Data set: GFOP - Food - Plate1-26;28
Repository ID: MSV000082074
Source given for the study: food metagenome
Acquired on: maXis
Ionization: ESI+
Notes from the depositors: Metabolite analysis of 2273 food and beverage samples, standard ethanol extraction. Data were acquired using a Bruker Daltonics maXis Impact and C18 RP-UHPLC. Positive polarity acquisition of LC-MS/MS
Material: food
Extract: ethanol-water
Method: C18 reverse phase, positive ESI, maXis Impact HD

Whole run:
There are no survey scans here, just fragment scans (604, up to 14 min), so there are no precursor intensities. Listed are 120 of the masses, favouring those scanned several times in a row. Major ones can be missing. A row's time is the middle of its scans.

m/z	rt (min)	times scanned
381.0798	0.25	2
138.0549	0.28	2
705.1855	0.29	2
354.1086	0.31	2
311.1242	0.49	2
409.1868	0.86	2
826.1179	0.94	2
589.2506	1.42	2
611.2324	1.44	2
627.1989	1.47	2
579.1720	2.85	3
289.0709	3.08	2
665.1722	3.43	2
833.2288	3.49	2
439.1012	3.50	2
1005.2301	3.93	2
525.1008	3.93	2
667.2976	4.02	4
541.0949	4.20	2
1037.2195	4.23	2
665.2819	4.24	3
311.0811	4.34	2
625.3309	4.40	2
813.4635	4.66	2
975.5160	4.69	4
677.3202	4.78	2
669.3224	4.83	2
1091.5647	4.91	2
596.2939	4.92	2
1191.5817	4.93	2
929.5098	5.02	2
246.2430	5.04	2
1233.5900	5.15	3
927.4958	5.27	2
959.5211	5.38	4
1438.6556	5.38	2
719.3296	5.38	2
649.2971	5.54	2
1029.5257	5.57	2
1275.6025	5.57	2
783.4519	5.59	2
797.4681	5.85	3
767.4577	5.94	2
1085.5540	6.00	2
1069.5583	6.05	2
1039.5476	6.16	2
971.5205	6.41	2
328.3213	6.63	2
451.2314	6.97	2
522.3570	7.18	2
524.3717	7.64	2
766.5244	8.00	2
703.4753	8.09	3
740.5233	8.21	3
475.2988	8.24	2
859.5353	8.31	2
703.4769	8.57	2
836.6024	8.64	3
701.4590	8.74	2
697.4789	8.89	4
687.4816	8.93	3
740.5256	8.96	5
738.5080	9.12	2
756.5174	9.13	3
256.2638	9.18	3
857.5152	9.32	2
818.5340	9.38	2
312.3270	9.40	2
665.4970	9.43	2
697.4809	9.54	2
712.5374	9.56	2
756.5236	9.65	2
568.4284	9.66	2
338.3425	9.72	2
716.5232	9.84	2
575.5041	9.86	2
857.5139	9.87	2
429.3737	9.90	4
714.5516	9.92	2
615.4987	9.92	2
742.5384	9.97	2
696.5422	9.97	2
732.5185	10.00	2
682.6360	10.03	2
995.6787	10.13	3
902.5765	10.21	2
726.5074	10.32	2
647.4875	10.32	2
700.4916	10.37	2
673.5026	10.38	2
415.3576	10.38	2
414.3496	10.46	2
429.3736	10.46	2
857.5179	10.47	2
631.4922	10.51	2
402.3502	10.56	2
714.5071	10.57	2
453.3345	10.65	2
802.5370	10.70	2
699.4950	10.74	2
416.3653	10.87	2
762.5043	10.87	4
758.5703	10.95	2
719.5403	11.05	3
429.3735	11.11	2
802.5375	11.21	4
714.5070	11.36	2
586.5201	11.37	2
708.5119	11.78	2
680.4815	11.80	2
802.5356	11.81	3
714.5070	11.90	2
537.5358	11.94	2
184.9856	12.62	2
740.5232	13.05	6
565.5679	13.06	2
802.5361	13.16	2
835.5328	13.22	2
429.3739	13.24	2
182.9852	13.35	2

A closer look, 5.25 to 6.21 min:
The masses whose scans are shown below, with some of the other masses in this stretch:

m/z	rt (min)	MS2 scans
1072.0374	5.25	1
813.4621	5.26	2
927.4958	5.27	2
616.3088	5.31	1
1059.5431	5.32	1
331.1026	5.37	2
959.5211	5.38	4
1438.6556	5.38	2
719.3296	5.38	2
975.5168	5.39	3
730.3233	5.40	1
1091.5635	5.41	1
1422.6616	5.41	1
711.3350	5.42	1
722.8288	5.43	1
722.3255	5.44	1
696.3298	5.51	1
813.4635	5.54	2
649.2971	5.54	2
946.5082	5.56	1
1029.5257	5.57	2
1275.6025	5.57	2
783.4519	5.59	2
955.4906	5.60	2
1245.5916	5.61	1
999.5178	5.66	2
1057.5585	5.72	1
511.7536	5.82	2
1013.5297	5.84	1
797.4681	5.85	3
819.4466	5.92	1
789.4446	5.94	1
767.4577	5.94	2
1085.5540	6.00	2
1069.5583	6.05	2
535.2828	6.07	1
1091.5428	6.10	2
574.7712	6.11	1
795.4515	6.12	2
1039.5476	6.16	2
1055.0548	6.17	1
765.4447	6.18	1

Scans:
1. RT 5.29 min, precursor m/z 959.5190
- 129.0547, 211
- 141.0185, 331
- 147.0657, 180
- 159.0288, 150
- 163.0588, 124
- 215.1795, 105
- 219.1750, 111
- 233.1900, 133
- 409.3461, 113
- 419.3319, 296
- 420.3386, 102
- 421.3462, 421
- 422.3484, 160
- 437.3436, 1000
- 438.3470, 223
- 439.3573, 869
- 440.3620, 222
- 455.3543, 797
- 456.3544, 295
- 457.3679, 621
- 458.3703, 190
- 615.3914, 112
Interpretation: [M+H]+ of C48H78O19; a weak lead is CC1OC(OC2C(OC3C(OC4CCC5(C)C(CCC6(C)C5CC=C5C7CC(C)(CO)CC(O)C7(C)CCC56C)C4(C)CO)OC(C(=O)O)C(O)C3O)OC(CO)C(O)C2O)C(O)C(O)C1O or something close to it. (p = 0.52).
Assigned peaks: m/z 129.0547 C6H9O3+; m/z 141.0185 C6H5O4+; m/z 147.0657 C6H11O4+; m/z 159.0288 C6H7O5+; m/z 215.1795 C16H23+; m/z 219.1750 C15H23O+; m/z 233.1900 C16H25O+; m/z 409.3461 C29H45O+; m/z 419.3319 C30H43O+; m/z 420.3386 C30H44O+•; m/z 421.3462 C30H45O+; m/z 437.3436 C30H45O2+; m/z 439.3573 C30H47O2+; m/z 455.3543 C30H47O3+; m/z 457.3679 C30H49O3+; m/z 615.3914 C36H55O8+
Chance of each structure for C48H78O19 [M+H]+: 0.13 CC1OC(OC2C(OC3C(OC4CCC5(C)C(CCC6(C)C5CC=C5C7CC(C)(CO)CC(O)C7(C)CCC56C)C4(C)CO)OC(C(=O)O)C(O)C3O)OC(CO)C(O)C2O)C(O)C(O)C1O; 0.12 soyasaponin A3, CC1OC(OC2C(OC3C(OC4CCC5(C)C(CCC6(C)C5CC=C5C7CC(C)(C)C(O)C(O)C7(C)CCC56C)C4(C)CO)OC(C(=O)O)C(O)C3O)OC(CO)C(O)C2O)C(O)C(O)C1O; 0.75 none of these

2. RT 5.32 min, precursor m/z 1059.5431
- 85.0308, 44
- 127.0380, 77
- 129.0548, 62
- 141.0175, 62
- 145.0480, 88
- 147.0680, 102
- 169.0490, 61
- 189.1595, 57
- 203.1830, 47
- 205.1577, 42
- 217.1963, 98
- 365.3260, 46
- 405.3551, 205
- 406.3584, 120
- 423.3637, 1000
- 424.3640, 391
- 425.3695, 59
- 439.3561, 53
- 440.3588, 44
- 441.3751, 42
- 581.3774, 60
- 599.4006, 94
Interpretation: C52H83O22+; most likely C52H82O22 as [M+H]+. No structure assigned. This scan alone may not settle the call. (p = 0.79).
Assigned peaks: m/z 127.0380 C6H7O3+; m/z 129.0548 C6H9O3+; m/z 141.0175 C6H5O4+; m/z 169.0490 C8H9O4+; m/z 205.1577 C14H21O+; m/z 406.3584 C30H46+•; m/z 423.3637 C30H47O+; m/z 439.3561 C30H47O2+; m/z 599.4006 C29H59O12+

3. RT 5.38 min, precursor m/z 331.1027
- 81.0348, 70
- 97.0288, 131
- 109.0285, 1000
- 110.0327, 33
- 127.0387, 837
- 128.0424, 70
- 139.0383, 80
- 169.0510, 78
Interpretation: Composition C14H19O9+; not identified further. (p = 1.00).
Assigned peaks: m/z 97.0288 C5H5O2+; m/z 109.0285 C6H5O2+; m/z 127.0387 C6H7O3+; m/z 139.0383 C7H7O3+
Chance of each structure for C14H20O10 [M+H-H2O]+: 0.18 CC(=O)OCC1OC(O)C(OC(C)=O)C(OC(C)=O)C1OC(C)=O; 0.82 none of these

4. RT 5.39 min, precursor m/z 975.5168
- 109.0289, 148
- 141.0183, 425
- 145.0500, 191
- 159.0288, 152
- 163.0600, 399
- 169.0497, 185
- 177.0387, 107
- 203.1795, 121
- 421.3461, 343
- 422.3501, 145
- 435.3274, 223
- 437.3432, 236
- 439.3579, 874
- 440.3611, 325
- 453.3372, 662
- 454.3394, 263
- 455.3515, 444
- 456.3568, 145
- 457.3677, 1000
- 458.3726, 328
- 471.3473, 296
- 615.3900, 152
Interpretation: C48H79O20+; most likely C48H78O20 as [M+H]+. No structure assigned. (p = 0.91).
Assigned peaks: m/z 109.0289 C6H5O2+; m/z 141.0183 C6H5O4+; m/z 145.0500 C6H9O4+; m/z 159.0288 C6H7O5+; m/z 163.0600 C6H11O5+; m/z 169.0497 C8H9O4+; m/z 177.0387 C6H9O6+; m/z 203.1795 C15H23+; m/z 421.3461 C30H45O+; m/z 435.3274 C30H43O2+; m/z 437.3432 C30H45O2+; m/z 439.3579 C30H47O2+; m/z 453.3372 C30H45O3+; m/z 455.3515 C30H47O3+; m/z 457.3677 C30H49O3+; m/z 471.3473 C30H47O4+; m/z 615.3900 C36H55O8+

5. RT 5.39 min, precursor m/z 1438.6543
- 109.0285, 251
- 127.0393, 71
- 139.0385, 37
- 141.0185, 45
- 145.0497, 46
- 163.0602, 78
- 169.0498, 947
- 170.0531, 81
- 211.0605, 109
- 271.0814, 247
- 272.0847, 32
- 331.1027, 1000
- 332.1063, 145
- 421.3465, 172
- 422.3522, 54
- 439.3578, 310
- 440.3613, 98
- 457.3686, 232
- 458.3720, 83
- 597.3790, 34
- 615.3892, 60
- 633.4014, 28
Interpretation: Low-mass fragments fit 127.0393 C6H7O3+, 109.0285 C6H5O2+. No confident formula. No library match.

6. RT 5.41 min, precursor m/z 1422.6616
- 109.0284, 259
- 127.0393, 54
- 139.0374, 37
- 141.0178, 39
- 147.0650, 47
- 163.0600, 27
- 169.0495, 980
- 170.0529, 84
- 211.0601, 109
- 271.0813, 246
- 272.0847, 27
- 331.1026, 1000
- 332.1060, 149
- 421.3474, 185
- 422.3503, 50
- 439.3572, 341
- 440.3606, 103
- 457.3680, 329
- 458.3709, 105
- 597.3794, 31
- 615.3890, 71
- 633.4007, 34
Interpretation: Low-mass fragments fit 127.0393 C6H7O3+, 109.0284 C6H5O2+. No confident formula. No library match.

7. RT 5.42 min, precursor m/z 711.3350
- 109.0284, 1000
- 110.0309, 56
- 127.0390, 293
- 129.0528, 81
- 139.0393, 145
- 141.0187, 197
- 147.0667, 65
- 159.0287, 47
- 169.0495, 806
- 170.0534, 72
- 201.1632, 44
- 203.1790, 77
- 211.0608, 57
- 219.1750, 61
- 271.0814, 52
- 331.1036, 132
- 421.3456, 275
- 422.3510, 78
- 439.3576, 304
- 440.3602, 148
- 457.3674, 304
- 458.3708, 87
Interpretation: Low-mass fragments fit 141.0187 C6H5O4+, 139.0393 C7H7O3+, 127.0390 C6H7O3+, 109.0284 C6H5O2+. No confident formula. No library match.

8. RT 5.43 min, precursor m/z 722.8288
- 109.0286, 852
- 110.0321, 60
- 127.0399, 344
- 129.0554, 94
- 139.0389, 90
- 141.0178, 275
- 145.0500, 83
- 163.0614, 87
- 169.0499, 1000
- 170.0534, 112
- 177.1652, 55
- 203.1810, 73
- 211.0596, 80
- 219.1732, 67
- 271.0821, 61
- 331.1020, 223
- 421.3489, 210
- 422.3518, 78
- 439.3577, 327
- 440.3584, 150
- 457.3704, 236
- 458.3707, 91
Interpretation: Low-mass fragments fit 139.0389 C7H7O3+, 129.0554 C6H9O3+, 109.0286 C6H5O2+. No confident formula. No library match.

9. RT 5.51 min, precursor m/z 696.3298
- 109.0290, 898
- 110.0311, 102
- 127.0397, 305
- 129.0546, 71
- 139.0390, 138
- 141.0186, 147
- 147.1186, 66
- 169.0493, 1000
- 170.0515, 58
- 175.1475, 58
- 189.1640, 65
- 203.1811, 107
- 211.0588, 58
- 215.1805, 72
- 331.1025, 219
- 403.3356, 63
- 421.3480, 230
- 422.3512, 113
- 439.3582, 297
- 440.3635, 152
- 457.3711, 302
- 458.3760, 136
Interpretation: Low-mass fragments fit 141.0186 C6H5O4+, 139.0390 C7H7O3+, 129.0546 C6H9O3+, 127.0397 C6H7O3+, 109.0290 C6H5O2+. No confident formula. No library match.

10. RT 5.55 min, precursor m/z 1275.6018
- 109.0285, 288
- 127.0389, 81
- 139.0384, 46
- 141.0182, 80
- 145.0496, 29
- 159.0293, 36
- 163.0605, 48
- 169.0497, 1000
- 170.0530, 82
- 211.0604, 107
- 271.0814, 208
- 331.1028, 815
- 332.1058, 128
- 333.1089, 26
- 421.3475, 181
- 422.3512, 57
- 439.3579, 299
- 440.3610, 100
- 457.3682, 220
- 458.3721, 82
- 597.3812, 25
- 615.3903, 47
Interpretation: Likely Soyasaponin Af, CC(=O)OCC1OC(OC2C(O)COC(OC3C(O)C(C)(C)CC4C5=CCC6C7(C)CCC(OC8OC(C(=O)O)C(O)C(O)C8OC8OC(CO)C(O)C(O)C8O)C(C)(CO)C7CCC6(C)C5(C)CCC43C)C2O)C(OC(C)=O)C(OC(C)=O)C1OC(C)=O or a close isomer (C61H94O28, [M+H]+). (p = 0.78).
Assigned peaks: m/z 109.0285 C6H5O2+; m/z 127.0389 C6H7O3+; m/z 139.0384 C7H7O3+; m/z 141.0182 C6H5O4+; m/z 163.0605 C6H11O5+; m/z 169.0497 C8H9O4+; m/z 211.0604 C10H11O5+; m/z 271.0814 C12H15O7+; m/z 331.1028 C14H19O9+; m/z 421.3475 C30H45O+; m/z 439.3579 C30H47O2+; m/z 457.3682 C30H49O3+

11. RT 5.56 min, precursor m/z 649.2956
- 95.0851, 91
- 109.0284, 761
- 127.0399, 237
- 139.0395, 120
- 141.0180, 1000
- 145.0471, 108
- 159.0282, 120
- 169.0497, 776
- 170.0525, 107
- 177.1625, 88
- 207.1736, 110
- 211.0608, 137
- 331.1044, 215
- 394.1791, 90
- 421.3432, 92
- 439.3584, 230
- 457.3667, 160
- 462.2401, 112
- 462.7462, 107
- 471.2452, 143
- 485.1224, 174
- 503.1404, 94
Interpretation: Low-mass fragments fit 139.0395 C7H7O3+, 109.0284 C6H5O2+, 95.0851 C7H11+. Ranked ion formulas (unconfirmed): C30H46N2NaO12+ 0.11. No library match.

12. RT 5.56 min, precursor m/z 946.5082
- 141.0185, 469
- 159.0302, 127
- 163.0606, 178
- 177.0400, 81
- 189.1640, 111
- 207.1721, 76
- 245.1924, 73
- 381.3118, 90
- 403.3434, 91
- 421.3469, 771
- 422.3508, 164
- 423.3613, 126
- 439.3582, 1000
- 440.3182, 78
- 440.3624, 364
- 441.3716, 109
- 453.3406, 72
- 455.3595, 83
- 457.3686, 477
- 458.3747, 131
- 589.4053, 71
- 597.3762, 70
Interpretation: Low-mass fragments fit 141.0185 C6H5O4+. No confident formula. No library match.

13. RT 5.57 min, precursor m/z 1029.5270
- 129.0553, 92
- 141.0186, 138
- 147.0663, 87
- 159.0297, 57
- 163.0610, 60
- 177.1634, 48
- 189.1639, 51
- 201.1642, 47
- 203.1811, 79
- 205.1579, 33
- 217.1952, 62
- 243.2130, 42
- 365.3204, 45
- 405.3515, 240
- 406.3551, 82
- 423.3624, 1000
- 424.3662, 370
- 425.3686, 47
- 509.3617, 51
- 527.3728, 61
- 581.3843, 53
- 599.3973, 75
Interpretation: Pisumsaponin I, CC1OC(OC2C(OC3C(OC4CCC5(C)C(CCC6(C)C5CC=C5C7CC(C)(C)CC(OC(=O)CC(=O)O)C7(C)CCC56C)C4(C)CO)OC(C(=O)O)C(O)C3O)OC(CO)C(O)C2O)C(O)C(O)C1O or a close isomer (C51H80O21, [M+H]+). (p = 0.92).
Assigned peaks: m/z 129.0553 C6H9O3+; m/z 141.0186 C6H5O4+; m/z 159.0297 C6H7O5+; m/z 163.0610 C6H11O5+; m/z 177.1634 C13H21+; m/z 189.1639 C14H21+; m/z 201.1642 C15H21+; m/z 217.1952 C16H25+; m/z 365.3204 C27H41+; m/z 405.3515 C30H45+; m/z 423.3624 C30H47O+; m/z 509.3617 C33H49O4+; m/z 581.3843 C36H53O6+

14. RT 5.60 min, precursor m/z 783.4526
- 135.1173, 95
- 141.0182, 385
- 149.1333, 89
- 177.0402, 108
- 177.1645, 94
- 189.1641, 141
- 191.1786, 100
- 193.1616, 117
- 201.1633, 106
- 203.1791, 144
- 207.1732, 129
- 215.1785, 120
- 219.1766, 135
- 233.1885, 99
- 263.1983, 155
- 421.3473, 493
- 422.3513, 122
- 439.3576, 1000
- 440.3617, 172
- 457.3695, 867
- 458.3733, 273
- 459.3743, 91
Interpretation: C41H67O14+; most likely C41H66O14 as [M+H]+. No structure assigned. (p = 0.96).
Assigned peaks: m/z 135.1173 C10H15+; m/z 141.0182 C6H5O4+; m/z 149.1333 C11H17+; m/z 177.0402 C6H9O6+; m/z 177.1645 C13H21+; m/z 189.1641 C14H21+; m/z 191.1786 C14H23+; m/z 201.1633 C15H21+; m/z 203.1791 C15H23+; m/z 215.1785 C16H23+; m/z 421.3473 C30H45O+; m/z 439.3576 C30H47O2+; m/z 457.3695 C30H49O3+

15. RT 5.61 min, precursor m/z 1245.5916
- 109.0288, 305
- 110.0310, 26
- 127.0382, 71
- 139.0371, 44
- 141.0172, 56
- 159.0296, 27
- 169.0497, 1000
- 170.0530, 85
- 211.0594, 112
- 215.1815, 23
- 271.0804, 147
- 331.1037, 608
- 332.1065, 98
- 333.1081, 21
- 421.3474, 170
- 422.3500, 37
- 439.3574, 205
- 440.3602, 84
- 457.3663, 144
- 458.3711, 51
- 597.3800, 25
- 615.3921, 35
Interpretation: [M+H]+ of C60H92O27; a weak lead is Soyasaponin Ah, CC(=O)OCC1OC(OC2C(O)COC(OC3C(O)C(C)(C)CC4C5=CCC6C7(C)CCC(OC8OC(C(=O)O)C(O)C(O)C8OC8OCC(O)C(O)C8O)C(C)(CO)C7CCC6(C)C5(C)CCC43C)C2O)C(OC(C)=O)C(OC(C)=O)C1OC(C)=O or something close to it. (p = 0.69).
Assigned peaks: m/z 109.0288 C6H5O2+; m/z 127.0382 C6H7O3+; m/z 169.0497 C8H9O4+; m/z 211.0594 C10H11O5+; m/z 271.0804 C12H15O7+; m/z 331.1037 C14H19O9+; m/z 421.3474 C30H45O+; m/z 439.3574 C30H47O2+; m/z 457.3663 C30H49O3+

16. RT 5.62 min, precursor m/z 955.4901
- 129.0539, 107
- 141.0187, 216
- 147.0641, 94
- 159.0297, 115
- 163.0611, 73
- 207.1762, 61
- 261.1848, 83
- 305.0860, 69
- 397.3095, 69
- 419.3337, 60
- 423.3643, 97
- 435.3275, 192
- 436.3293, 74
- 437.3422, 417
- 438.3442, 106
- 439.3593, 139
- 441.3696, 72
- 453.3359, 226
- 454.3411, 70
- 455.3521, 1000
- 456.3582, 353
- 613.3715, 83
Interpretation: C48H75O19+; most likely C48H74O19 as [M+H]+. No structure assigned. (p = 0.75).
Assigned peaks: m/z 129.0539 C6H9O3+; m/z 141.0187 C6H5O4+; m/z 159.0297 C6H7O5+; m/z 163.0611 C6H11O5+; m/z 261.1848 C17H25O2+; m/z 305.0860 C12H17O9+; m/z 397.3095 C27H41O2+; m/z 423.3643 C30H47O+; m/z 435.3275 C30H43O2+; m/z 437.3422 C30H45O2+; m/z 439.3593 C30H47O2+; m/z 453.3359 C30H45O3+; m/z 455.3521 C30H47O3+; m/z 613.3715 C36H53O8+
Chance of each structure for C48H74O19 [M+H]+: 0.06 CC1OC(OC2C(OC3C(OC4CCC5(C)C(CCC6(C)C5CC=C5C7CC(C)(C(=O)O)CCC7(C)CCC56C)C4(C)C)OC(C(=O)O)C(O)C3O)OC(C(=O)O)C(O)C2O)C(O)C(O)C1O; 0.04 CC1OC(OC2C(OC3C(OC4CCC5(C)C(CCC6(C)C5CC=C5C7CC8(C)CC(OC8=O)C7(C)CCC56C)C4(C)CO)OC(C(=O)O)C(O)C3O)OC(CO)C(O)C2O)C(O)C(O)C1O; 0.90 none of these

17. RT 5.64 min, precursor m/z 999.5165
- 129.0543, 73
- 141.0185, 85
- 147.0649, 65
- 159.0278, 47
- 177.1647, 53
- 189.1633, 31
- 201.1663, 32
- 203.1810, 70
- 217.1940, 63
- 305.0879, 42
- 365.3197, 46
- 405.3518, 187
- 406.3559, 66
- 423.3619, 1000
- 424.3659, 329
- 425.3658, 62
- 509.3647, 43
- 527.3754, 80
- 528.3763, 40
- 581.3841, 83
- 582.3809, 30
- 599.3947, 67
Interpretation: C50H79O20+; most likely C50H78O20 as [M+H]+. No structure assigned. (p = 0.81). Class: Prenol lipids.
Assigned peaks: m/z 129.0543 C6H9O3+; m/z 141.0185 C6H5O4+; m/z 147.0649 C6H11O4+; m/z 177.1647 C13H21+; m/z 305.0879 C12H17O9+; m/z 365.3197 C27H41+; m/z 405.3518 C30H45+; m/z 423.3619 C30H47O+; m/z 509.3647 C33H49O4+; m/z 581.3841 C36H53O6+; m/z 599.3947 C36H55O7+

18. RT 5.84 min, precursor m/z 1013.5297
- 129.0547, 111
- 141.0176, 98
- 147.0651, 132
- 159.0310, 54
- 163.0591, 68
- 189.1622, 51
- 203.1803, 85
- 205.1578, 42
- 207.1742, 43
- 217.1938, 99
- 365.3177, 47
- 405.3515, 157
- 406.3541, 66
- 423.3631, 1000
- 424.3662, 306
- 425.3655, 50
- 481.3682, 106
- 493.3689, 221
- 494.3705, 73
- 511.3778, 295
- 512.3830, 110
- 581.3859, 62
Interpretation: C51H81O20+; most likely C51H80O20 as [M+H]+. No structure assigned. (p = 0.80).
Assigned peaks: m/z 129.0547 C6H9O3+; m/z 141.0176 C6H5O4+; m/z 147.0651 C6H11O4+; m/z 163.0591 C6H11O5+; m/z 203.1803 C15H23+; m/z 205.1578 C14H21O+; m/z 207.1742 C14H23O+; m/z 405.3515 C30H45+; m/z 423.3631 C30H47O+; m/z 481.3682 C32H49O3+; m/z 493.3689 C33H49O3+; m/z 511.3778 C33H51O4+; m/z 581.3859 C36H53O6+
Chance of each structure for C51H80O20 [M+H]+: 0.45 CC1OC(OC2C(OC3C(OC4CCC5(C)C(CCC6(C)C5CC=C5C7CC(C)(C)CC(OC=CC(=O)O)C7(C)CCC56C)C4(C)CO)OC(C(=O)O)C(O)C3O)OC(CO)C(O)C2O)C(O)C(O)C1O; 0.55 none of these

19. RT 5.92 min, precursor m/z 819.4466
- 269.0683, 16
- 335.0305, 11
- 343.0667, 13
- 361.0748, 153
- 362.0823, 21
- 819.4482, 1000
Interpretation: [M+Na]+ of C42H68O14; a weak lead is Soyasaponin III, CC1(C)CC(O)C2(C)CCC3(C)C(=CCC4C5(C)CCC(OC6OC(C(=O)O)C(O)C(O)C6OC6OC(CO)C(O)C(O)C6O)C(C)(CO)C5CCC43C)C2C1 or something close to it. (p = 0.58).
Assigned peaks: m/z 343.0667 C14H15O10+; m/z 819.4482 C42H68NaO14+ precursor

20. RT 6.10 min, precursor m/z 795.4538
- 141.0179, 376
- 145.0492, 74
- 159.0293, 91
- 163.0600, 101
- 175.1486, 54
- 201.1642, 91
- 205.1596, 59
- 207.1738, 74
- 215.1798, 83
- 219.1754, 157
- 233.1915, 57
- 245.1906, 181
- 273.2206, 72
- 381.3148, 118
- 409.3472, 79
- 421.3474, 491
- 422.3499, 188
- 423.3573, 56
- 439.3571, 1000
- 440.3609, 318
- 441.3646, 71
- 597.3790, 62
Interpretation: Likely CC1(C)CC(=O)C2(C)CCC3(C)C(=CCC4C5(C)CCC(OC6OC(C(=O)O)C(O)C(O)C6OC6OC(CO)C(O)C(O)C6O)C(C)(CO)C5CCC43C)C2C1 or a close isomer (C42H66O14, [M+H]+). (p = 0.87).
Assigned peaks: m/z 141.0179 C6H5O4+; m/z 145.0492 C6H9O4+; m/z 159.0293 C6H7O5+; m/z 163.0600 C6H11O5+; m/z 175.1486 C13H19+; m/z 201.1642 C15H21+; m/z 205.1596 C14H21O+; m/z 207.1738 C14H23O+; m/z 215.1798 C16H23+; m/z 219.1754 C15H23O+; m/z 245.1906 C17H25O+; m/z 273.2206 C19H29O+; m/z 381.3148 C27H41O+; m/z 409.3472 C29H45O+; m/z 421.3474 C30H45O+; m/z 439.3571 C30H47O2+; m/z 597.3790 C36H53O7+

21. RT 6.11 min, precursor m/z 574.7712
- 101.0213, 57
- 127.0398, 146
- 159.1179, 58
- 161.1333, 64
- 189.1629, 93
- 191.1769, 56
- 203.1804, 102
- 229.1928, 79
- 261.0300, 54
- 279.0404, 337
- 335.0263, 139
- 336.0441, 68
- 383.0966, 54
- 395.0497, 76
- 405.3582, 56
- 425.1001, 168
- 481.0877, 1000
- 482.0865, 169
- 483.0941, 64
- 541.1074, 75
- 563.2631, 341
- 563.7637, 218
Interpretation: Low-mass fragments fit 161.1333 C12H17+, 127.0398 C6H7O3+. No confident formula. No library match.

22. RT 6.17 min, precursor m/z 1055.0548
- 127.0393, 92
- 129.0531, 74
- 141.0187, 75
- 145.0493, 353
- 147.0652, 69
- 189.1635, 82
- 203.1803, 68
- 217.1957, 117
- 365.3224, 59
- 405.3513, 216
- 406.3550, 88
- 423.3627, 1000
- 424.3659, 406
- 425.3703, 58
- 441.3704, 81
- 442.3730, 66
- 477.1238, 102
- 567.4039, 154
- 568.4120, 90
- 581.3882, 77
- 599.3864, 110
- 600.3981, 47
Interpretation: Low-mass fragments fit 141.0187 C6H5O4+, 127.0393 C6H7O3+. No confident formula. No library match.

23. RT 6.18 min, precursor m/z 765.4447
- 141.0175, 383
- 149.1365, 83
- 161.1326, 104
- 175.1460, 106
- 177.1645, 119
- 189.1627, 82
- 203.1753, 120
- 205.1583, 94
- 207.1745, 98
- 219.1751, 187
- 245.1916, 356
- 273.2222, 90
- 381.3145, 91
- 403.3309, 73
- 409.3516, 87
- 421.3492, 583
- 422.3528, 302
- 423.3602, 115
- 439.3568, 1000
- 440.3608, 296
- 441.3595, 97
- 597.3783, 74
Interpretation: C41H65O13+; most likely C41H64O13 as [M+H]+. No structure assigned. (p = 0.74).
Assigned peaks: m/z 141.0175 C6H5O4+; m/z 161.1326 C12H17+; m/z 177.1645 C13H21+; m/z 205.1583 C14H21O+; m/z 207.1745 C14H23O+; m/z 219.1751 C15H23O+; m/z 273.2222 C19H29O+; m/z 381.3145 C27H41O+; m/z 422.3528 C30H46O+•; m/z 423.3602 C30H47O+; m/z 439.3568 C30H47O2+; m/z 597.3783 C36H53O7+

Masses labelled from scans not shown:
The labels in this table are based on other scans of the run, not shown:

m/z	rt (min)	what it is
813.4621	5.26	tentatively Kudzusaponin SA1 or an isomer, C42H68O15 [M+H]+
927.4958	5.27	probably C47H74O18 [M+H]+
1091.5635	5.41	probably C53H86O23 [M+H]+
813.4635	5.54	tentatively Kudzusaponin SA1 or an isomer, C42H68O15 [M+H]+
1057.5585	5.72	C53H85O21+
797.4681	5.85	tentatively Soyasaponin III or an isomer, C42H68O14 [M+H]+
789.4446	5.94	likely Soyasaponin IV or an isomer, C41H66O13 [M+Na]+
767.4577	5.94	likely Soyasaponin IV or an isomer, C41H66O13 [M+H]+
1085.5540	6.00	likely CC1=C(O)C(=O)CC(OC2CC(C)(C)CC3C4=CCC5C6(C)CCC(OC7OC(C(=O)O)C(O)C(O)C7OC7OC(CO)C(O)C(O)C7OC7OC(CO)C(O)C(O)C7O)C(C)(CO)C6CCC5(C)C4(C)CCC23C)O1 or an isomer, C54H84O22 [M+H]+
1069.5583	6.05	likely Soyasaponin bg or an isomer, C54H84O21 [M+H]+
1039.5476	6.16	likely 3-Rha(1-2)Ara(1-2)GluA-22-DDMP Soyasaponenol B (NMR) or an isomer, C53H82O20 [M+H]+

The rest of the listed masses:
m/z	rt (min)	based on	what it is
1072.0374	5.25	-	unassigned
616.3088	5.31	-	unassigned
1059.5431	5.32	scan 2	probably C52H82O22 [M+H]+
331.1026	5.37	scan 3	C14H19O9+
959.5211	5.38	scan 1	tentatively CC1OC(OC2C(OC3C(OC4CCC5(C)C(CCC6(C)C5CC=C5C7CC(C)(CO)CC(O)C7(C)CCC56C)C4(C)CO)OC(C(=O)O)C(O)C3O)OC(CO)C(O)C2O)C(O)C(O)C1O or an isomer, C48H78O19 [M+H]+
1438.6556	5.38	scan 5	unassigned
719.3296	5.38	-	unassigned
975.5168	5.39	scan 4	probably C48H78O20 [M+H]+
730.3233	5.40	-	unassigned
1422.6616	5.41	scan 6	unassigned
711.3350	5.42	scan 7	unassigned
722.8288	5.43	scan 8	unassigned
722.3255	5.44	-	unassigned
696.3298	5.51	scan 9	unassigned
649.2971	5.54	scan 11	unassigned
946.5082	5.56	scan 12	unassigned
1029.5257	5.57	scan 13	Pisumsaponin I or an isomer, C51H80O21 [M+H]+
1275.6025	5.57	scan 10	likely Soyasaponin Af or an isomer, C61H94O28 [M+H]+
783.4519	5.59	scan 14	probably C41H66O14 [M+H]+
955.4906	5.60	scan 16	probably C48H74O19 [M+H]+
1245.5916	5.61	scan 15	tentatively Soyasaponin Ah or an isomer, C60H92O27 [M+H]+
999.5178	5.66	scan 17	probably C50H78O20 [M+H]+
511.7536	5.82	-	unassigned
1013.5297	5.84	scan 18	probably C51H80O20 [M+H]+
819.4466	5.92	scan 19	tentatively Soyasaponin III or an isomer, C42H68O14 [M+Na]+
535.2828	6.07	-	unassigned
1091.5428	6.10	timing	probably [M+Na]+ of the molecule that gives 1069.5583 (likely Soyasaponin bg or an isomer)
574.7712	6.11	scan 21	unassigned
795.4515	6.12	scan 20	likely CC1(C)CC(=O)C2(C)CCC3(C)C(=CCC4C5(C)CCC(OC6OC(C(=O)O)C(O)C(O)C6OC6OC(CO)C(O)C(O)C6O)C(C)(CO)C5CCC43C)C2C1 or an isomer, C42H66O14 [M+H]+
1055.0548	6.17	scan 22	unassigned
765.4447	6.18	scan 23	probably C41H64O13 [M+H]+

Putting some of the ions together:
- At 6.05 min, 2 masses probably come from one molecule, likely Soyasaponin bg or an isomer (C54H84O21): 1069.5583 [M+H]+ and 1091.5428 [M+Na]+.